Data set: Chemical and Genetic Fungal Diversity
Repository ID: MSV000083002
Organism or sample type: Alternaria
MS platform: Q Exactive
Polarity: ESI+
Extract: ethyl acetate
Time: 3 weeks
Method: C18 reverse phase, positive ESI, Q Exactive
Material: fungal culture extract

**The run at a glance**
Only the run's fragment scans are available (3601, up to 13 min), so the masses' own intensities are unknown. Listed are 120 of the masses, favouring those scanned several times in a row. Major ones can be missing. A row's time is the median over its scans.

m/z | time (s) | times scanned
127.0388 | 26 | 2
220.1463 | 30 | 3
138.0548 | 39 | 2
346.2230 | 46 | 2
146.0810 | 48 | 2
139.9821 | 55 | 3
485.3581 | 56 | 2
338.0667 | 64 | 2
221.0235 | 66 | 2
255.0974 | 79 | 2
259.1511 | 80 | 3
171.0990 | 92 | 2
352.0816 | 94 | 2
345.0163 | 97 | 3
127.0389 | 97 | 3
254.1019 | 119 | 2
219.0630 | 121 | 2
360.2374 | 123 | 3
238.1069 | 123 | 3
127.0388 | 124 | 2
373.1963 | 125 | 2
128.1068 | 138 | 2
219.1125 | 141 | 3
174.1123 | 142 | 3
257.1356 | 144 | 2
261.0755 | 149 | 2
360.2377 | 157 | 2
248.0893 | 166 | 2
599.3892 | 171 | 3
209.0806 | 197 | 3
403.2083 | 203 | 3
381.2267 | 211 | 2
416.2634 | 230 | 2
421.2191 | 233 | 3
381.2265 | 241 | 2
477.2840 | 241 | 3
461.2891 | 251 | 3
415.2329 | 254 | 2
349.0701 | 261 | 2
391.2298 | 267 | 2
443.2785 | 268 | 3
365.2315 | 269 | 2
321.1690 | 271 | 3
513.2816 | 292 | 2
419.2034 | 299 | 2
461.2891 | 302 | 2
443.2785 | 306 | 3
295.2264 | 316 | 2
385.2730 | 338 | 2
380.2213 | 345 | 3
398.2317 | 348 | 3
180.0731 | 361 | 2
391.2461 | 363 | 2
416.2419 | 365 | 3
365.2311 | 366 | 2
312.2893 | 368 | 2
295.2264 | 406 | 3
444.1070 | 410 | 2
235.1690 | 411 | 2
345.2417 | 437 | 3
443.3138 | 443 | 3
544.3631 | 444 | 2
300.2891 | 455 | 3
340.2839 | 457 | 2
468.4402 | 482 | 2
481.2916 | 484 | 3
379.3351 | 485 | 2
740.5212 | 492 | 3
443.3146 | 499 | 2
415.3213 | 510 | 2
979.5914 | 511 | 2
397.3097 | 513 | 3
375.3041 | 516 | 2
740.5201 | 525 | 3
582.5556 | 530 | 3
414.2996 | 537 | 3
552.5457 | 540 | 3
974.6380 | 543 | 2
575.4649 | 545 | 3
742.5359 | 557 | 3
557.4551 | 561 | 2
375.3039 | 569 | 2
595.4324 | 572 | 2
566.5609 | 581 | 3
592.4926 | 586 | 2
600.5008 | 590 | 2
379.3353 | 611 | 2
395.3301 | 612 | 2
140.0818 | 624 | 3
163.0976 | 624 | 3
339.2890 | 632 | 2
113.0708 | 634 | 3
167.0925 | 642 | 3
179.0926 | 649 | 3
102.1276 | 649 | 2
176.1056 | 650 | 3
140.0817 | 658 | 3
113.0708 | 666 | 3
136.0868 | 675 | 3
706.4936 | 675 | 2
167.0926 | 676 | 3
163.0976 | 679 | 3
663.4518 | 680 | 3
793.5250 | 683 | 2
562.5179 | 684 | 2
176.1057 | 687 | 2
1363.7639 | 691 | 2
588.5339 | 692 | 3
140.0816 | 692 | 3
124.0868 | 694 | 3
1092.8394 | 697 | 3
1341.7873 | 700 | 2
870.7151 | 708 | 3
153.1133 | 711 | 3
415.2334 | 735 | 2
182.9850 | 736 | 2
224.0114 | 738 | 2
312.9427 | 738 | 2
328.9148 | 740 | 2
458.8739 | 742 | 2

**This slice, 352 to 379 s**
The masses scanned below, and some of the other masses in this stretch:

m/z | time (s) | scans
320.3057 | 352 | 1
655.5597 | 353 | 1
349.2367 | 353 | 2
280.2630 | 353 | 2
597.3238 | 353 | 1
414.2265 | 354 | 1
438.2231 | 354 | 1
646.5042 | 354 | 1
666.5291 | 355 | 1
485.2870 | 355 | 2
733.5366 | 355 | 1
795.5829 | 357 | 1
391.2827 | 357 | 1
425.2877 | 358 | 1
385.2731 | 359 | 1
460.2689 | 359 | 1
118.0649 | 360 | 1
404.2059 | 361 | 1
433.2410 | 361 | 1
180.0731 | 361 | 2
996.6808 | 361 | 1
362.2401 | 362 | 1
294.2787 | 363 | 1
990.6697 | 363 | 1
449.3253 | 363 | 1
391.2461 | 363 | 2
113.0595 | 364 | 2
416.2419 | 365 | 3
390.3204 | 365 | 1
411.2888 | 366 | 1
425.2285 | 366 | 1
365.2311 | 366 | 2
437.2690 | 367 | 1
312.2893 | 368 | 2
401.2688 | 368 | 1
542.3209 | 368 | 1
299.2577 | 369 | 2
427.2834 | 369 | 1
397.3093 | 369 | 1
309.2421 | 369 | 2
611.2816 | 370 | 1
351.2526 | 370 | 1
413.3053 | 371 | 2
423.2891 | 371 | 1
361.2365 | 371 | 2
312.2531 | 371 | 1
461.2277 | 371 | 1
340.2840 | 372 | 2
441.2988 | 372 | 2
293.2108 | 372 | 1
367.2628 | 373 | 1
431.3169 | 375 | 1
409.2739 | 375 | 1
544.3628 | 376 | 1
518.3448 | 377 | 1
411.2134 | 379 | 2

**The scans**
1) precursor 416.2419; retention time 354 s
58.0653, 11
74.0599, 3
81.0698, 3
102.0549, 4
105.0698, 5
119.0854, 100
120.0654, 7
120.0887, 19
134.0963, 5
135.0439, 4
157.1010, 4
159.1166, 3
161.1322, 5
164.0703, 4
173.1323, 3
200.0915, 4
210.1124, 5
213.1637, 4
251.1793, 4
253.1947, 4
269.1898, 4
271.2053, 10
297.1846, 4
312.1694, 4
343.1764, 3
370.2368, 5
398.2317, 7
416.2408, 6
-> Likely formula C24H33NO5 ([M+H]+, ion C24H34NO5+). (p = 0.88).
Peak formulas, by exact mass:
  416.2408 precursor
  398.2317 C24H32NO4+ (H2O lost)
  370.2368 C23H32NO3+ (CH2O2 lost)
  297.1846 C20H25O2+
  271.2053 C19H27O+
  269.1898 C19H25O+
  253.1947 C19H25+
  251.1793 C19H23+
  213.1637 C16H21+
  210.1124 C11H16NO3+
  161.1322 C12H17+
  135.0439 C8H7O2+
  134.0963 C9H12N+
  120.0654 C4H10NO3+
  119.0854 C9H11+
  105.0698 C8H9+
  102.0549 C4H8NO2+
  58.0653 C3H8N+

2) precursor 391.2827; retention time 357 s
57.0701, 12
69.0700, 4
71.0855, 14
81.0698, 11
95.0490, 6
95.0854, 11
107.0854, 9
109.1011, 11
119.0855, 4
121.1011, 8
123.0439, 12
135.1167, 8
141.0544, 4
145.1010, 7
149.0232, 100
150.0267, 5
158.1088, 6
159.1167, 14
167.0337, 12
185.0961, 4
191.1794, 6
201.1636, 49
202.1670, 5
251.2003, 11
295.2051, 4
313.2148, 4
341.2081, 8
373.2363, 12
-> Tentative composition C24H39O4+. (p = 0.68).
Peak formulas, by exact mass:
  313.2148 C21H29O2+
  295.2051 C21H27O+
  251.2003 C16H27O2+
  201.1636 C15H21+
  191.1794 C14H23+
  185.0961 C13H13O+
  167.0337 C8H7O4+
  159.1167 C12H15+
  149.0232 C8H5O3+
  145.1010 C11H13+
  135.1167 C10H15+
  123.0439 C7H7O2+
  119.0855 C9H11+
  109.1011 C8H13+
  107.0854 C8H11+
  95.0854 C7H11+
  95.0490 C6H7O+
  81.0698 C6H9+
  71.0855 C5H11+
  57.0701 C4H9+

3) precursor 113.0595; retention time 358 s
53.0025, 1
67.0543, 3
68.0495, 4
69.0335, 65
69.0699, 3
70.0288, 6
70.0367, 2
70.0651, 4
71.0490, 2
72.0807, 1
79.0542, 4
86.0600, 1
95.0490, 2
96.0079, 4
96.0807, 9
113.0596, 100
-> [M+H-H2O]+ of C6H10O3; best candidate, uncertain: (Hydroxyethyl)methacrylate, C=C(C)C(=O)OCCO. (p = 0.67).
Peak formulas, by exact mass:
  113.0596 precursor
  69.0699 C5H9+ (CO2 lost)
  69.0335 C4H5O+ (C2H4O lost)
  67.0543 C5H7+ (CH2O2 lost)
Structure candidates for C6H10O3 [M+H-H2O]+, most likely first:
  0.67 (Hydroxyethyl)methacrylate, C=C(C)C(=O)OCCO
  0.33 something else

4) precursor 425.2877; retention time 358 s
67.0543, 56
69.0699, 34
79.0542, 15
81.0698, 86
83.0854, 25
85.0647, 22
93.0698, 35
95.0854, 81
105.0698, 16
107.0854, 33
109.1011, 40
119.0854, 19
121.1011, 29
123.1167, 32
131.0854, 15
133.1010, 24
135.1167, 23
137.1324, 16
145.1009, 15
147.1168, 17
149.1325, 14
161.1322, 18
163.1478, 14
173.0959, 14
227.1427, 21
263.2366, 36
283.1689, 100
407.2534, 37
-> Fragments with one fitting formula: 163.1478 C12H19+, 161.1322 C12H17+, 149.1325 C11H17+, 147.1168 C11H15+, 145.1009 C11H13+, 137.1324 C10H17+, 135.1167 C10H15+, 133.1010 C10H13+, 131.0854 C10H11+, 123.1167 C9H15+, 119.0854 C9H11+, 109.1011 C8H13+, 107.0854 C8H11+, 105.0698 C8H9+, 95.0854 C7H11+, 93.0698 C7H9+, 85.0647 C5H9O+, 83.0854 C6H11+, 81.0698 C6H9+, 79.0542 C6H7+, 69.0699 C5H9+, 67.0543 C5H7+.

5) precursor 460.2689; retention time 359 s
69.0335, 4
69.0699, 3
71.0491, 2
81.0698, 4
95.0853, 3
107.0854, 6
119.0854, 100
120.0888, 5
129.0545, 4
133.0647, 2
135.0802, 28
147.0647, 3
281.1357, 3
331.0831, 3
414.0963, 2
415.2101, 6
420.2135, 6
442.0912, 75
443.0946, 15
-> Tentative composition C26H38NO6+. This scan alone may not settle the call. (p = 0.85).
Peak formulas, by exact mass:
  415.2101 C24H31O6+ (C2H7N lost)
  135.0802 C9H11O+
  119.0854 C9H11+
  107.0854 C8H11+
  69.0335 C4H5O+

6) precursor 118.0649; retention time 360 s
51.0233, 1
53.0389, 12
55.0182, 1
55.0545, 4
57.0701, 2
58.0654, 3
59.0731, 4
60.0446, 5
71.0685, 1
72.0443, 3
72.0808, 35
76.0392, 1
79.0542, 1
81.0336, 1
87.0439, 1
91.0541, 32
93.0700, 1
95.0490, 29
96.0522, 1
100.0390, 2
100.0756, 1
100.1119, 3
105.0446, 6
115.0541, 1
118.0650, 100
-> Tentative composition C8H8N+.

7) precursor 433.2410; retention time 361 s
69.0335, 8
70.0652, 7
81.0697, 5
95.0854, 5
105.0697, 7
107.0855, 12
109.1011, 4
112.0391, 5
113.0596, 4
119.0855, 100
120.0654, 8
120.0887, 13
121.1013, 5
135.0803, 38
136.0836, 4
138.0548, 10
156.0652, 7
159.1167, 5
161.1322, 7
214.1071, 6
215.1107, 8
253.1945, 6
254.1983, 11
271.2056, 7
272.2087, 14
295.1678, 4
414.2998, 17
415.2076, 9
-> The ion is C24H34NO6+. What was isolated is the M+1 isotope of that ion. (p = 0.91)

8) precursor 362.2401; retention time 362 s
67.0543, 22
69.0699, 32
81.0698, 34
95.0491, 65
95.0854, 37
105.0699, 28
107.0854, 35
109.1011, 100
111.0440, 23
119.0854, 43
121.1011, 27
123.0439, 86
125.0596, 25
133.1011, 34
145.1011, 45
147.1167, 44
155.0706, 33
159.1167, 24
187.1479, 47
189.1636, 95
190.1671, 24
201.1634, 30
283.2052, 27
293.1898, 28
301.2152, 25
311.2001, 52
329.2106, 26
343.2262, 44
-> Tentative composition C22H33O4+. What was isolated is the M+1 isotope of that ion. (p = 0.52)

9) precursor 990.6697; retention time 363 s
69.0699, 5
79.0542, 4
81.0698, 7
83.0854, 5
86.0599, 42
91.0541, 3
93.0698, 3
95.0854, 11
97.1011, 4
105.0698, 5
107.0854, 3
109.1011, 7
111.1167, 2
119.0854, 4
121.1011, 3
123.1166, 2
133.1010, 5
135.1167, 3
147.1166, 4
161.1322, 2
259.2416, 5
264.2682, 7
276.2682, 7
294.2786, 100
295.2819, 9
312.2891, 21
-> Fragments with one fitting formula: 133.1010 C10H13+, 109.1011 C8H13+, 95.0854 C7H11+, 86.0599 C4H8NO+, 81.0698 C6H9+, 69.0699 C5H9+.

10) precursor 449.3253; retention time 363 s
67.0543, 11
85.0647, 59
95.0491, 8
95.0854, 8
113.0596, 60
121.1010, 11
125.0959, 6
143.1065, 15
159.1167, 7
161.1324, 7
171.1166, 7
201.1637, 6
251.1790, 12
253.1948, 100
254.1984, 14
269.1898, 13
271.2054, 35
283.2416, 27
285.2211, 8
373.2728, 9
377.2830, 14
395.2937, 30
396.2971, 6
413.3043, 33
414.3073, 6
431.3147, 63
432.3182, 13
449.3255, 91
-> Tentative composition C27H45O5+. (p = 0.59).
Peak formulas, by exact mass:
  449.3255 precursor
  431.3147 C27H43O4+ (H2O lost)
  413.3043 C27H41O3+ (2 H2O lost)
  395.2937 C27H39O2+ (3 H2O lost)
  377.2830 C27H37O+
  373.2728 C24H37O3+ (C3H8O2 lost)
  285.2211 C20H29O+
  283.2416 C21H31+
  271.2054 C19H27O+
  201.1637 C15H21+
  171.1166 C13H15+
  161.1324 C12H17+
  159.1167 C12H15+
  143.1065 C8H15O2+
  125.0959 C8H13O+
  113.0596 C6H9O2+
  95.0854 C7H11+
  95.0491 C6H7O+
  85.0647 C5H9O+
  67.0543 C5H7+

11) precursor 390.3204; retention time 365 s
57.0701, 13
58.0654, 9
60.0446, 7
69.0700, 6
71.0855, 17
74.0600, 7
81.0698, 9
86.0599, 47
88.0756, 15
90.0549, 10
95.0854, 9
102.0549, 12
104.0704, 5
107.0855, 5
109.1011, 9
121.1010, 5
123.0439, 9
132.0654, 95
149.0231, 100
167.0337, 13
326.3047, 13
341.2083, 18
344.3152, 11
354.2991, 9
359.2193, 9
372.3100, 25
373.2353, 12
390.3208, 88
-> Likely formula C21H43NO5 ([M+H]+, ion C21H44NO5+). (p = 0.98).
Peak formulas, by exact mass:
  390.3208 precursor
  372.3100 C21H42NO4+ (H2O lost)
  354.2991 C21H40NO3+ (2 H2O lost)
  344.3152 C20H42NO3+ (CH2O2 lost)
  326.3047 C20H40NO2+ (CH2O2 + H2O lost)
  132.0654 C5H10NO3+
  123.0439 C7H7O2+
  109.1011 C8H13+
  107.0855 C8H11+
  104.0704 C4H10NO2+
  102.0549 C4H8NO2+
  95.0854 C7H11+
  90.0549 C3H8NO2+
  88.0756 C4H10NO+
  86.0599 C4H8NO+
  81.0698 C6H9+
  74.0600 C3H8NO+
  71.0855 C5H11+
  69.0700 C5H9+
  60.0446 C2H6NO+
  58.0654 C3H8N+
  57.0701 C4H9+

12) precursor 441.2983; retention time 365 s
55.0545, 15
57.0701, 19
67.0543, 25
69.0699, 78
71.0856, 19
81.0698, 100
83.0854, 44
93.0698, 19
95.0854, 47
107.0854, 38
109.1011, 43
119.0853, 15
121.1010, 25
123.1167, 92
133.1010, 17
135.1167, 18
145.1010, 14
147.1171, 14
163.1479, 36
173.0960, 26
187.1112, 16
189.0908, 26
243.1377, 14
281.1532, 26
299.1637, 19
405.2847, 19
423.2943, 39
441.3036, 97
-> Fragments with one fitting formula: 163.1479 C12H19+, 147.1171 C11H15+, 145.1010 C11H13+, 135.1167 C10H15+, 133.1010 C10H13+, 123.1167 C9H15+, 119.0853 C9H11+, 109.1011 C8H13+, 107.0854 C8H11+, 95.0854 C7H11+, 93.0698 C7H9+, 83.0854 C6H11+, 81.0698 C6H9+, 71.0856 C5H11+, 69.0699 C5H9+, 67.0543 C5H7+, 57.0701 C4H9+, 55.0545 C4H7+. Candidate ion formulas, none certain: C28H41O4+, score 0.41.

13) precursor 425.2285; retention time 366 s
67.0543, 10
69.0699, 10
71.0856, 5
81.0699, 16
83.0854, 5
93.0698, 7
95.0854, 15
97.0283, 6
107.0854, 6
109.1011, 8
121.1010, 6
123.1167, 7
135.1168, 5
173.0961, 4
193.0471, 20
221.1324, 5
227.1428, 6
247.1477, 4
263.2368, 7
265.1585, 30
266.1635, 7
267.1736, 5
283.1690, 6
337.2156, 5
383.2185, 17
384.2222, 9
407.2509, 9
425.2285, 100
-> Likely formula C24H34O5 ([M+Na]+, ion C24H34NaO5+). This scan alone may not settle the call. (p = 0.76).
Peak formulas, by exact mass:
  425.2285 precursor
  383.2185 C22H32NaO4+ (C2H2O lost)
  337.2156 C23H29O2+
  283.1690 C19H23O2+
  267.1736 C19H23O+
  265.1585 C19H21O+
  263.2368 C18H31O+
  227.1428 C16H19O+
  221.1324 C17H17+
  193.0471 C8H10NaO4+
  173.0961 C12H13O+
  135.1168 C10H15+
  123.1167 C9H15+
  109.1011 C8H13+
  107.0854 C8H11+
  97.0283 C5H5O2+
  95.0854 C7H11+
  93.0698 C7H9+
  83.0854 C6H11+
  81.0699 C6H9+
  71.0856 C5H11+
  69.0699 C5H9+
  67.0543 C5H7+
Structure candidates for C24H34O5 [M+Na]+, most likely first:
  0.14 Gamabufotalin, CC12CCC(O)CC1CCC1C2C(O)CC2(C)C(c3ccc(=O)oc3)CCC12O
  0.07 Telocinobufagin, CC12CCC(O)CC1(O)CCC1C2CCC2(C)C(c3ccc(=O)oc3)CCC12O
  0.79 something else

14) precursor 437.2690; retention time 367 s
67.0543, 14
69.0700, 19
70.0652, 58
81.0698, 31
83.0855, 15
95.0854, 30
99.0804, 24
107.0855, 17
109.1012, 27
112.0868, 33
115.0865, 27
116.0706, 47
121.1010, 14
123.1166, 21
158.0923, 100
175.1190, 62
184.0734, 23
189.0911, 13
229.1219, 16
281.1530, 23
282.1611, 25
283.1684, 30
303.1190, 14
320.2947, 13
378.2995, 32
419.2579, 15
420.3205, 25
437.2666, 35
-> Neutral losses: H2O to 419.2579. Fragments with one fitting formula: 158.0923 C6H12N3O2+, 123.1166 C9H15+, 116.0706 C5H10NO2+, 115.0865 C5H11N2O+, 112.0868 C5H10N3+, 109.1012 C8H13+, 107.0855 C8H11+, 99.0804 C6H11O+, 95.0854 C7H11+, 83.0855 C6H11+, 81.0698 C6H9+, 70.0652 C4H8N+, 69.0700 C5H9+, 67.0543 C5H7+. Candidate ion formulas, none certain: C21H37N6O2S+, score 0.20.

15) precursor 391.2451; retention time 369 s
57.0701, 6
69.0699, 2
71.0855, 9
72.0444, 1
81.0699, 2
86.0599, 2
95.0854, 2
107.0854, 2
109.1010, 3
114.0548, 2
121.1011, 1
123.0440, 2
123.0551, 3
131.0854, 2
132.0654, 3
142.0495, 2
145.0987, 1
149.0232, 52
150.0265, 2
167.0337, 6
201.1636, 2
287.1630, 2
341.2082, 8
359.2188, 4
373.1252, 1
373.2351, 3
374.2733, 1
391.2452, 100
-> Tentative composition C21H36NaO5+. This scan alone may not settle the call. (p = 0.81).
Peak formulas, by exact mass:
  391.2452 precursor
  373.2351 C21H34NaO4+ (H2O lost)
  359.2188 C20H32NaO4+ (CH4O lost)
  167.0337 C8H7O4+
  149.0232 C8H5O3+
  109.1010 C8H13+
  81.0699 C6H9+
  71.0855 C5H11+
  69.0699 C5H9+
  57.0701 C4H9+

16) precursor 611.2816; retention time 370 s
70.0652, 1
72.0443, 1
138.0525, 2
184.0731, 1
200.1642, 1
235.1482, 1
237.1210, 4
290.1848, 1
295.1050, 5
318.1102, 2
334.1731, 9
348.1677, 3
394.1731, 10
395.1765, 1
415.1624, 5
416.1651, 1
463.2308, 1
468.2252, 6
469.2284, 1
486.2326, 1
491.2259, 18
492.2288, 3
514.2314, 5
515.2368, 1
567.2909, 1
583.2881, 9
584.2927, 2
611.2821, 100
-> Tentative composition C33H40N4NaO6+. (p = 0.58).
Peak formulas, by exact mass:
  611.2821 precursor
  583.2881 C32H40N4NaO5+ (CO lost)
  491.2259 C25H32N4NaO5+
  468.2252 C27H31N3NaO3+
  463.2308 C24H32N4NaO4+
  415.1624 C23H24N2NaO4+
  394.1731 C20H25N3NaO4+
  348.1677 C19H23N3NaO2+
  334.1731 C15H25N3NaO4+
  318.1102 C18H17NNaO3+
  295.1050 C15H16N2NaO3+
  237.1210 C10H18N2NaO3+
  235.1482 C18H19+
  200.1642 C11H22NO2+
  138.0525 C5H9NNaO2+
  72.0443 C3H6NO+
Structure candidates for C33H40N4O6 [M+Na]+, most likely first:
  0.13 CC(C)C1NC(=O)C2CCCN2C(=O)C(Cc2ccccc2)NC(=O)C(Cc2ccccc2)OC(=O)C2CCCN2C1=O (in silico)
  0.87 something else

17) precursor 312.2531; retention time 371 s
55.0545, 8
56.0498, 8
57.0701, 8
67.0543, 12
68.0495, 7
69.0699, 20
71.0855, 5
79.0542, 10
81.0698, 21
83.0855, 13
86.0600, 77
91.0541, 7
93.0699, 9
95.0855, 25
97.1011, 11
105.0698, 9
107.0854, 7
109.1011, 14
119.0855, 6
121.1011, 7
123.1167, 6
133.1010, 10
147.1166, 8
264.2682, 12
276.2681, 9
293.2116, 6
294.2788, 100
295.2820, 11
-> Tentative composition C18H34NO3+. (p = 0.86).
Peak formulas, by exact mass:
  147.1166 C11H15+
  133.1010 C10H13+
  123.1167 C9H15+
  119.0855 C9H11+
  109.1011 C8H13+
  107.0854 C8H11+
  105.0698 C8H9+
  97.1011 C7H13+
  95.0855 C7H11+
  93.0699 C7H9+
  91.0541 C7H7+
  83.0855 C6H11+
  81.0698 C6H9+
  79.0542 C6H7+
  71.0855 C5H11+
  69.0699 C5H9+
  67.0543 C5H7+
  57.0701 C4H9+
  55.0545 C4H7+

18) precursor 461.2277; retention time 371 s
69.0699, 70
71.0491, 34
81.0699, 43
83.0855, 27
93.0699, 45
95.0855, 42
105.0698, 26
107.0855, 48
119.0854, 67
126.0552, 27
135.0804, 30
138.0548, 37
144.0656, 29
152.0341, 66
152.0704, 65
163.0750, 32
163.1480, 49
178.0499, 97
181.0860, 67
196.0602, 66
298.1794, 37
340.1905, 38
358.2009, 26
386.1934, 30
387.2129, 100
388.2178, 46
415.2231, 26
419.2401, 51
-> Likely formula C24H32N2O7 ([M+H]+, ion C24H33N2O7+). (p = 0.75).
Peak formulas, by exact mass:
  415.2231 C23H31N2O5+ (CH2O2 lost)
  358.2009 C21H28NO4+
  340.1905 C21H26NO3+
  298.1794 C19H24NO2+
  196.0602 C9H10NO4+
  181.0860 C10H13O3+
  178.0499 C9H8NO3+
  163.1480 C12H19+
  163.0750 C10H11O2+
  152.0704 C8H10NO2+
  152.0341 C7H6NO3+
  144.0656 C6H10NO3+
  138.0548 C7H8NO2+
  135.0804 C9H11O+
  126.0552 C6H8NO2+
  119.0854 C9H11+
  107.0855 C8H11+
  105.0698 C8H9+
  95.0855 C7H11+
  93.0699 C7H9+
  83.0855 C6H11+
  81.0699 C6H9+
  71.0491 C4H7O+
  69.0699 C5H9+

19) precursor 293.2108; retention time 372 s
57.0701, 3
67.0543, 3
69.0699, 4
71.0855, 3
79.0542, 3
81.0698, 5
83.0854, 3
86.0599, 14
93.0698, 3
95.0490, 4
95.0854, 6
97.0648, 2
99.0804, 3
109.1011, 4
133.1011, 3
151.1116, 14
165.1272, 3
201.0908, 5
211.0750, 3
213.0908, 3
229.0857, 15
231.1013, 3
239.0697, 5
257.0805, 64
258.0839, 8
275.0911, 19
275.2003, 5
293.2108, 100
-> The ion is C18H29O3+.

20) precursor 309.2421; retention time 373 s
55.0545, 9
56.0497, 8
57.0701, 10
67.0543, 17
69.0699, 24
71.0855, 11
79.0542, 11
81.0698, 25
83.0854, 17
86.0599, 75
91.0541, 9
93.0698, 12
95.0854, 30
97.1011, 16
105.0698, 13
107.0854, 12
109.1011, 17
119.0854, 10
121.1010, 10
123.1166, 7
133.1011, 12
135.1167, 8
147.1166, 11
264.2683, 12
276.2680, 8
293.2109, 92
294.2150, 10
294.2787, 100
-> The ion is C19H33O3+. (p = 1.00).
Peak formulas, by exact mass:
  293.2109 C18H29O3+ (CH4 lost)
  147.1166 C11H15+
  135.1167 C10H15+
  133.1011 C10H13+
  123.1166 C9H15+
  119.0854 C9H11+
  109.1011 C8H13+
  107.0854 C8H11+
  105.0698 C8H9+
  97.1011 C7H13+
  95.0854 C7H11+
  93.0698 C7H9+
  91.0541 C7H7+
  83.0854 C6H11+
  81.0698 C6H9+
  79.0542 C6H7+
  71.0855 C5H11+
  69.0699 C5H9+
  67.0543 C5H7+
  57.0701 C4H9+
  55.0545 C4H7+

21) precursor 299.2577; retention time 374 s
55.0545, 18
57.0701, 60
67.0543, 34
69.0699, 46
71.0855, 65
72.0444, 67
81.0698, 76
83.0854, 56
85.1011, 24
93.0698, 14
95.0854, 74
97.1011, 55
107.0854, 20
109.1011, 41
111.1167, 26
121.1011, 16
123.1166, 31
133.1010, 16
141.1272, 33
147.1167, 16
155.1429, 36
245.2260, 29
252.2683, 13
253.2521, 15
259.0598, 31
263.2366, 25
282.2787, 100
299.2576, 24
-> Likely formula C18H34O3 ([M+H]+, ion C18H35O3+). (p = 0.82). Class: Fatty Acyls.
Peak formulas, by exact mass:
  299.2576 precursor
  263.2366 C18H31O+ (2 H2O lost)
  253.2521 C17H33O+ (CH2O2 lost)
  245.2260 C18H29+ (3 H2O lost)
  155.1429 C10H19O+
  147.1167 C11H15+
  141.1272 C9H17O+
  133.1010 C10H13+
  123.1166 C9H15+
  111.1167 C8H15+
  109.1011 C8H13+
  107.0854 C8H11+
  97.1011 C7H13+
  95.0854 C7H11+
  93.0698 C7H9+
  85.1011 C6H13+
  83.0854 C6H11+
  81.0698 C6H9+
  71.0855 C5H11+
  69.0699 C5H9+
  67.0543 C5H7+
  57.0701 C4H9+
  55.0545 C4H7+
Structure candidates for C18H34O3 [M+H]+, most likely first:
  0.46 9-Oxooctadecanoic acid, CCCCCCCCCC(=O)CCCCCCCC(=O)O
  0.05 10-Oxooctadecanoic acid, CCCCCCCCC(=O)CCCCCCCCC(=O)O
  0.04 FA 18:1+1O, CCCCCCCCC1OC1CCCCCCCC(=O)O
  0.45 something else

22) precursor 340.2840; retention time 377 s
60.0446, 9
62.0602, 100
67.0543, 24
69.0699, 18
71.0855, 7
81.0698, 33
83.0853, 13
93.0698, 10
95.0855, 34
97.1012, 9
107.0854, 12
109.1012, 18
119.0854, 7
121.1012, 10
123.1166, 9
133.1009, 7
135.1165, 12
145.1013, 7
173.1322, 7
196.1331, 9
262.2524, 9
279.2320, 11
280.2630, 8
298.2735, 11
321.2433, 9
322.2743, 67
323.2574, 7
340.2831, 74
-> A weak lead: NAE 18:2;O, C20H37NO3, [M+H]+. (p = 0.55).
Peak formulas, by exact mass:
  340.2831 precursor
  323.2574 C20H35O3+ (NH3 lost)
  322.2743 C20H36NO2+ (H2O lost)
  298.2735 C18H36NO2+ (C2H2O lost)
  280.2630 C18H34NO+ (C2H4O2 lost)
  279.2320 C18H31O2+ (C2H7NO lost)
  262.2524 C18H32N+ (C2H6O3 lost)
  196.1331 C11H18NO2+
  173.1322 C13H17+
  145.1013 C11H13+
  135.1165 C10H15+
  133.1009 C10H13+
  123.1166 C9H15+
  119.0854 C9H11+
  109.1012 C8H13+
  107.0854 C8H11+
  97.1012 C7H13+
  95.0855 C7H11+
  93.0698 C7H9+
  83.0853 C6H11+
  81.0698 C6H9+
  71.0855 C5H11+
  69.0699 C5H9+
  67.0543 C5H7+
  62.0602 C2H8NO+
  60.0446 C2H6NO+

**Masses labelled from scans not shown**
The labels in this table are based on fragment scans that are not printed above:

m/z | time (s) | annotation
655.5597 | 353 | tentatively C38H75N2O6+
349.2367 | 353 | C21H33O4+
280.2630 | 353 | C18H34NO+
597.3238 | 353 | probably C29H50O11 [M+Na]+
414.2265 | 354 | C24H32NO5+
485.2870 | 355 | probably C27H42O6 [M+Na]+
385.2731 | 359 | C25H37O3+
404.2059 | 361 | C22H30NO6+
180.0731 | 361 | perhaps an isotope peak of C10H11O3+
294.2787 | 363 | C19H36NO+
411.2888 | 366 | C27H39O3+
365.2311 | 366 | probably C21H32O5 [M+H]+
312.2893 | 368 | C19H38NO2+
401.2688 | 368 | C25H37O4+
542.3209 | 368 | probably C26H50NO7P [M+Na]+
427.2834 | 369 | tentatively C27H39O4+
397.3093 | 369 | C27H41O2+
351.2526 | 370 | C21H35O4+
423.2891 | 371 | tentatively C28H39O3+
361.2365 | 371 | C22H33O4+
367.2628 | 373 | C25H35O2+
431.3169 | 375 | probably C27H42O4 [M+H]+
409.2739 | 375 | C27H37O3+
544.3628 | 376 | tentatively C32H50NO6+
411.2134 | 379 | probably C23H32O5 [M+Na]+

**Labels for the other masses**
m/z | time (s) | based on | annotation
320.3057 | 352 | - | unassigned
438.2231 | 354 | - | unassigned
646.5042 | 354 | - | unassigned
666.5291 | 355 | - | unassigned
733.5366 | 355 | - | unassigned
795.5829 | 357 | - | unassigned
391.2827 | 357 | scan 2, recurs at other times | tentatively C24H39O4+ (perhaps background, or a peak's tail)
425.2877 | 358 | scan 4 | unassigned
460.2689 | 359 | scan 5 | tentatively C26H38NO6+
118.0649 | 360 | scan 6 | tentatively C8H8N+
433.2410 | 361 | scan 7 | perhaps an isotope peak of C24H34NO6+
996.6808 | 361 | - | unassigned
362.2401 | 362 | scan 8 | perhaps an isotope peak of C22H33O4+
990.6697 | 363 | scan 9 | unassigned
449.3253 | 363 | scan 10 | tentatively C27H45O5+
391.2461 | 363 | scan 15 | tentatively C21H36NaO5+
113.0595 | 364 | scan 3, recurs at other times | tentatively (Hydroxyethyl)methacrylate, C6H10O3 [M+H-H2O]+, usually a lab contaminant (perhaps background, or a peak's tail)
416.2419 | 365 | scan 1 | probably C24H33NO5 [M+H]+
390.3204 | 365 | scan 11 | probably C21H43NO5 [M+H]+
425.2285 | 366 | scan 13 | probably C24H34O5 [M+Na]+
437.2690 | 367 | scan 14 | unassigned
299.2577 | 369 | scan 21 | probably C18H34O3 [M+H]+
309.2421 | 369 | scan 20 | C19H33O3+
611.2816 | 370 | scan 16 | tentatively C33H40N4NaO6+
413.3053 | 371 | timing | probably [M+H-H2O]+ of the molecule that gives 431.3169 (C27H42O4)
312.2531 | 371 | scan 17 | tentatively C18H34NO3+
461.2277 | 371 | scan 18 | probably C24H32N2O7 [M+H]+
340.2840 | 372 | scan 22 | tentatively NAE 18:2;O, C20H37NO3 [M+H]+
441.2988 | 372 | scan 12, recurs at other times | unassigned (perhaps background, or a peak's tail)
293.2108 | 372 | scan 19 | probably C18H29O3+
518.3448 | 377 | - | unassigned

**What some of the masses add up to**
- At 375 s, 2 masses probably come from one molecule, C27H42O4: 431.3169 [M+H]+ and 413.3053 [M+H-H2O]+.